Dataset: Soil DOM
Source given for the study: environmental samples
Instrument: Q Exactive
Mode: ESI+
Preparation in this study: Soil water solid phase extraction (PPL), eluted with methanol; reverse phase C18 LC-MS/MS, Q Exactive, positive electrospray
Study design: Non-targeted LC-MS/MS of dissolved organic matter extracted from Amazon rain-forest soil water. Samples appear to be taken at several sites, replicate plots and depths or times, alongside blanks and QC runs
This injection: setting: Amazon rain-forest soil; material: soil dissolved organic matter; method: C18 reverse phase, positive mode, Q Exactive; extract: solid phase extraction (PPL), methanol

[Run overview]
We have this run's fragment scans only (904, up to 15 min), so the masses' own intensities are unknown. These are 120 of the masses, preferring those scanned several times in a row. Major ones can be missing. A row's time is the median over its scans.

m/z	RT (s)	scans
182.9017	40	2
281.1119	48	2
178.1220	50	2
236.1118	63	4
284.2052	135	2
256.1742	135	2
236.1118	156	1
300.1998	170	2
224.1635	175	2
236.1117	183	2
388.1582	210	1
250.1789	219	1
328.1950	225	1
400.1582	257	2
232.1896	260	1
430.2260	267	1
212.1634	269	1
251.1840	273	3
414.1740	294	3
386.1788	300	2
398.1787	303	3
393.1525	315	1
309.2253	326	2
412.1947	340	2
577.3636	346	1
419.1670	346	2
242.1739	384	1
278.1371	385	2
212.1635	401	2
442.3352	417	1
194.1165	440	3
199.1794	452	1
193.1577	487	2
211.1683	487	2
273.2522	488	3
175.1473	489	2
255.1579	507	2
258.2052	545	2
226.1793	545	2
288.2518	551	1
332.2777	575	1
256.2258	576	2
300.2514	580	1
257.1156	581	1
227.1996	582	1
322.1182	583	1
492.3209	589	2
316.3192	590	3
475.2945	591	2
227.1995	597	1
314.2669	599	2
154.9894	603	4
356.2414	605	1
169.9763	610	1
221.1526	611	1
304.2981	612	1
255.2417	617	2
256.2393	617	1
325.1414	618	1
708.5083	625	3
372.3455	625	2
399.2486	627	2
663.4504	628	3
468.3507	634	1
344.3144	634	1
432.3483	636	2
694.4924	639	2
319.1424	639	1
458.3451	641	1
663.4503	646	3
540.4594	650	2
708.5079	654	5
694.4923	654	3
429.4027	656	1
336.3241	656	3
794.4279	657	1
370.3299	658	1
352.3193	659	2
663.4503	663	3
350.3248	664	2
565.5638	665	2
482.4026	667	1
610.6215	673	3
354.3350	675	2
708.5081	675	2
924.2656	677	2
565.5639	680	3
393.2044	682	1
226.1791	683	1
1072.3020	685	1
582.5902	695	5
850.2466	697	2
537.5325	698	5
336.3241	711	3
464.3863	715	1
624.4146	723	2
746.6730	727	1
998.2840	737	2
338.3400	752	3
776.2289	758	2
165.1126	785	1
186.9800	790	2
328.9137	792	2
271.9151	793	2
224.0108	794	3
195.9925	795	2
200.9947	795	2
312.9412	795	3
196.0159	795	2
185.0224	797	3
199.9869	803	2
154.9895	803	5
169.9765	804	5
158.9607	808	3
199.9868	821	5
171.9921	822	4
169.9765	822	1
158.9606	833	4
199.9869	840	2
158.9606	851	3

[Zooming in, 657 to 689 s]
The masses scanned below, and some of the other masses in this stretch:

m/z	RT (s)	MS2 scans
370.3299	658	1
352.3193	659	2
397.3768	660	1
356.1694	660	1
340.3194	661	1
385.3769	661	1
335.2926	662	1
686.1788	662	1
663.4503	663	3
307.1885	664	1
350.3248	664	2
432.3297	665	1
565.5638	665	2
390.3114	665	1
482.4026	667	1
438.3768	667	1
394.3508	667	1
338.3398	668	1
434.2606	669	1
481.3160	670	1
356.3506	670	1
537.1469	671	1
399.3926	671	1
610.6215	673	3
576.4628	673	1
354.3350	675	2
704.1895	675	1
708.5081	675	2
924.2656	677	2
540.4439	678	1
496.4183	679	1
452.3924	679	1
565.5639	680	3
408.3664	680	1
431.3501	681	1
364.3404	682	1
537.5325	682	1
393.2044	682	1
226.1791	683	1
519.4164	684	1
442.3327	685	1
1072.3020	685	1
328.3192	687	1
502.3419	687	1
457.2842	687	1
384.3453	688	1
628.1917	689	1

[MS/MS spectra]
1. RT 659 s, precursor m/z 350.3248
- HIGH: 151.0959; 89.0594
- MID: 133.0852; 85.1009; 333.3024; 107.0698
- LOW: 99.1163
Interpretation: [M+NH4]+ of C19H40O4; a weak lead is 2-[2-(2-tridecoxyethoxy)ethoxy]ethanol, CCCCCCCCCCCCCOCCOCCOCCO or something close to it. (p = 0.58) Class: Organooxygen compounds.

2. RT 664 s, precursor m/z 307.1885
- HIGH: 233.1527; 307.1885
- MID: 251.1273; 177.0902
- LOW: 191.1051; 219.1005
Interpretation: Best ion formula, uncertain: C18H27O4+. (p = 0.68).
Candidates for C18H26O4 [M+H]+, with the chance of each: methyl 3-(3,5-ditert-butyl-4-hydroxyphenyl)-3-oxopropanoate, COC(=O)CC(=O)c1cc(C(C)(C)C)c(O)c(C(C)(C)C)c1, p=10%; other, p=90%

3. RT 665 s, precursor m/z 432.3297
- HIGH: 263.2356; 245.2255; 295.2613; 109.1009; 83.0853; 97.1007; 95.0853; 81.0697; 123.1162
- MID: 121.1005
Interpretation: The ion is C23H46NO6+. (p = 1.00) Class: Fatty Acyls.

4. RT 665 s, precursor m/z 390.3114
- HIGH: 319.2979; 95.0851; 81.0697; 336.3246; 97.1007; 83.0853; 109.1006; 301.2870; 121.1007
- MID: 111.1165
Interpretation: By mass alone: 109.1006 C8H13+, 97.1007 C7H13+, 95.0851 C7H11+, 83.0853 C6H11+, 81.0697 C6H9+.

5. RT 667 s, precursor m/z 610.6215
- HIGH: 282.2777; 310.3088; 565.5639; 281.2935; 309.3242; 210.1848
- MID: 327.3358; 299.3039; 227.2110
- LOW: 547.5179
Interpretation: Fragment formulas: 565.5639 C36H73N2O2+, 310.3088 C20H40NO+, 282.2777 C18H36NO+, 281.2935 C18H37N2+. Best ion formula, uncertain: C38H80N3O2+. (p = 0.58).
Candidates for C38H76N2O2 [M+NH4]+, with the chance of each: CCCCCCCCCCCCCCCCCC(=O)NCCNC(=O)CCCCCCCCCCCCCCCCC, p=47%; other, p=53%

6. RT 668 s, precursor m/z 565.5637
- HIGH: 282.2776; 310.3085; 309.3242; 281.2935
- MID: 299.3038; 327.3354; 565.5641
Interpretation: Likely N-[2-(hexadecanoylamino)ethyl]octadecanamide, CCCCCCCCCCCCCCCCCC(=O)NCCNC(=O)CCCCCCCCCCCCCCC or a close isomer (C36H72N2O2, [M+H]+). (p = 0.73)

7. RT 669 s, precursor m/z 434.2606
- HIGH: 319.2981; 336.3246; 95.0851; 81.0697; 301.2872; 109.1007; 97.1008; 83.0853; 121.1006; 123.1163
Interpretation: By mass alone: 109.1007 C8H13+, 97.1008 C7H13+, 95.0851 C7H11+, 83.0853 C6H11+, 81.0697 C6H9+.

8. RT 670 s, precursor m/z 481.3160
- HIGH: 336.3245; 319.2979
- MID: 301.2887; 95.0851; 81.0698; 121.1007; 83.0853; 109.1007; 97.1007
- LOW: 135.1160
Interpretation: By mass alone: 121.1007 C9H13+, 109.1007 C8H13+, 95.0851 C7H11+, 83.0853 C6H11+, 81.0698 C6H9+.

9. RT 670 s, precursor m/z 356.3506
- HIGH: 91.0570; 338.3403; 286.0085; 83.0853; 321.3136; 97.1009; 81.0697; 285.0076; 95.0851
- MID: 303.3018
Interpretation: The ion is C22H46NO2+. (p = 0.99) Class: Fatty Acyls.

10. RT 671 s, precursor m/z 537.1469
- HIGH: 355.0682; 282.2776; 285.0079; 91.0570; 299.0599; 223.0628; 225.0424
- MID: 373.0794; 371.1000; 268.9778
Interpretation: Likely siloxane background ion. (p = 0.95)

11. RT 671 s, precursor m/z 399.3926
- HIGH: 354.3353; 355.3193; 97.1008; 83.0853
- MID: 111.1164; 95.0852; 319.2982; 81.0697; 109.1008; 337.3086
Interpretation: Losses from the precursor: C2H7N to 354.3353. By mass alone: 111.1164 C8H15+, 97.1008 C7H13+, 95.0852 C7H11+, 83.0853 C6H11+, 81.0697 C6H9+.

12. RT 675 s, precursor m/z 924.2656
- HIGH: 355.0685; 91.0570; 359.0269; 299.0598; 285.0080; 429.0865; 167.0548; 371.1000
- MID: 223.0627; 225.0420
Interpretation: Likely siloxane background ion. (p = 0.95)

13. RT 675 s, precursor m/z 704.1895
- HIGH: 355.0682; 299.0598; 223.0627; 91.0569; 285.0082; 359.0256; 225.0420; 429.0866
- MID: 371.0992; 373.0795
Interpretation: Likely siloxane background ion. (p = 0.95)

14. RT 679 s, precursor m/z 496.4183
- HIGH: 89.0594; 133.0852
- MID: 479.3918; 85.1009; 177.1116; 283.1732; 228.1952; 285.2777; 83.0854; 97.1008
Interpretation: [M+NH4]+ of C26H54O7; a weak lead is 3,6,9,12,15,18-Hexaoxadotriacontan-1-ol, CCCCCCCCCCCCCCOCCOCCOCCOCCOCCOCCO or something close to it. (p = 0.56) Class: Organooxygen compounds.

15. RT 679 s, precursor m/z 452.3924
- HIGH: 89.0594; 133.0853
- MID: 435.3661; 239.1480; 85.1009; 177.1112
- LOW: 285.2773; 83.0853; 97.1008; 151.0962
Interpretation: [M+NH4]+ of C24H50O6; a weak lead is CCCCCCCCCCCCCCOCCOCCOCCOCCOCCO or something close to it. (p = 0.55) Class: Organooxygen compounds.

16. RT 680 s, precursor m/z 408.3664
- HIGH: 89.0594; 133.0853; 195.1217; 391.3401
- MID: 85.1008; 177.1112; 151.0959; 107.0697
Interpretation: [M+NH4]+ of C22H46O5; a weak lead is 2-[2-[2-(2-tetradecoxyethoxy)ethoxy]ethoxy]ethanol, CCCCCCCCCCCCCCOCCOCCOCCOCCO or something close to it. (p = 0.69) Class: Organooxygen compounds.

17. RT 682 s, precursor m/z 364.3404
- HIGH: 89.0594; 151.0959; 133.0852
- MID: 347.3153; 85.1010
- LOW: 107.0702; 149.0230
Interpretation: Fragment formulas: 151.0959 C6H15O4+, 85.1010 C6H13+. [M+NH4]+ of C20H42O4; a weak lead is 2-[2-(2-tetradecoxyethoxy)ethoxy]ethanol, CCCCCCCCCCCCCCOCCOCCOCCO or something close to it. (p = 0.61) Class: Organooxygen compounds.

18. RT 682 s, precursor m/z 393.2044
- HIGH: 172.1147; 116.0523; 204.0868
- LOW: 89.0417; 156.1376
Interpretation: C18H37N2OS3+; most likely C18H36N2OS3 as [M+H]+. No structure assigned. (p = 0.76).
Candidates for C18H36N2OS3 [M+H]+, with the chance of each: CCCCN(CCCC)C(=O)SSC(=S)N(CCCC)CCCC (in silico), p=10%; CCCCN(CCCC)C(=S)S(=O)C(=S)N(CCCC)CCCC (in silico), p=5%; other, p=85%

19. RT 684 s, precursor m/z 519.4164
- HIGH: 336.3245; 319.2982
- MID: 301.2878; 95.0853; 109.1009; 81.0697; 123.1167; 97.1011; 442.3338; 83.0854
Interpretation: Best ion formula, uncertain: C28H59N2O4S+. (p = 0.55)

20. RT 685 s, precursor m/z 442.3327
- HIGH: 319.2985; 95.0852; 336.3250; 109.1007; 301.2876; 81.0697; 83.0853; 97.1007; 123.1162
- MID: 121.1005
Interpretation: Best ion formula, uncertain: C25H48NO3S+. This scan alone may not settle the call. (p = 0.73)

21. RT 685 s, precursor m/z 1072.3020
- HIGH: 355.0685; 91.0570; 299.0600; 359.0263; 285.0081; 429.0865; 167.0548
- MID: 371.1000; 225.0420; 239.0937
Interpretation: Likely siloxane background ion. (p = 0.95)

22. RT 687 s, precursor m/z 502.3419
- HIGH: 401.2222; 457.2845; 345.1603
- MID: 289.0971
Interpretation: Best ion formula, uncertain: C32H49KNO+. Another ion of the same compound would help confirm this. (p = 0.50)

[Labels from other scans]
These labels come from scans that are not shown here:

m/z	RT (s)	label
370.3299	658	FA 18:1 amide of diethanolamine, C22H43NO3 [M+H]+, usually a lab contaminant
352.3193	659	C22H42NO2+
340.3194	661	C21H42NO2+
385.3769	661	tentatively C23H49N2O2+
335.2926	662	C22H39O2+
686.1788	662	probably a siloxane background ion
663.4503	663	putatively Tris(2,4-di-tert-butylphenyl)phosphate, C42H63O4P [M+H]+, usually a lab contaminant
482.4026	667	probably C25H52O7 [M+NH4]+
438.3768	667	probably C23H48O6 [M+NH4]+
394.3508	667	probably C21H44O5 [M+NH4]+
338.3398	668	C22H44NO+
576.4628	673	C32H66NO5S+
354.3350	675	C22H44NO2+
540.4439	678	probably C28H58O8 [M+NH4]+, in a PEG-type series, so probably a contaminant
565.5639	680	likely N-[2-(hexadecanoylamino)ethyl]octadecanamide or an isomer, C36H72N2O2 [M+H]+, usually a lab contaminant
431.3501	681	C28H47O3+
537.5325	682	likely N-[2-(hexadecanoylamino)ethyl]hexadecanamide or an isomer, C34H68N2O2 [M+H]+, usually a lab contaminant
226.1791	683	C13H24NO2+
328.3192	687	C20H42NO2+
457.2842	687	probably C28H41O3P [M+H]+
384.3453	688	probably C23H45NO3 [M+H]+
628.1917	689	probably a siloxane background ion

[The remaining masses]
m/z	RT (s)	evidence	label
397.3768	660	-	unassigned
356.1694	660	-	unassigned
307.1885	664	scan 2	tentatively C18H27O4+
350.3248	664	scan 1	tentatively 2-[2-(2-tridecoxyethoxy)ethoxy]ethanol or an isomer, C19H40O4 [M+NH4]+, usually a lab contaminant
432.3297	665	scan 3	C23H46NO6+
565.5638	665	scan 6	likely N-[2-(hexadecanoylamino)ethyl]octadecanamide or an isomer, C36H72N2O2 [M+H]+, usually a lab contaminant
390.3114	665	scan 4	unassigned
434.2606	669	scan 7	unassigned
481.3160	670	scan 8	unassigned
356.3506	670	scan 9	C22H46NO2+
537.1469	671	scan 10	probably a siloxane background ion
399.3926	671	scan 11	unassigned
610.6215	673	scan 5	tentatively C38H80N3O2+
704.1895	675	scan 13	probably a siloxane background ion
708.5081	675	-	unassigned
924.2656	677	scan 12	probably a siloxane background ion
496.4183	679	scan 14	tentatively 3,6,9,12,15,18-Hexaoxadotriacontan-1-ol or an isomer, C26H54O7 [M+NH4]+, usually a lab contaminant
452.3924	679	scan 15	tentatively CCCCCCCCCCCCCCOCCOCCOCCOCCOCCO or an isomer, C24H50O6 [M+NH4]+, usually a lab contaminant
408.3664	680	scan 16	tentatively 2-[2-[2-(2-tetradecoxyethoxy)ethoxy]ethoxy]ethanol or an isomer, C22H46O5 [M+NH4]+, usually a lab contaminant
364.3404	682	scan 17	tentatively 2-[2-(2-tetradecoxyethoxy)ethoxy]ethanol or an isomer, C20H42O4 [M+NH4]+, usually a lab contaminant
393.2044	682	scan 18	probably C18H36N2OS3 [M+H]+
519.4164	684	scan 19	tentatively C28H59N2O4S+
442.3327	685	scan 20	tentatively C25H48NO3S+
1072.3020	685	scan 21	probably a siloxane background ion
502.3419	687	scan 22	tentatively C32H49KNO+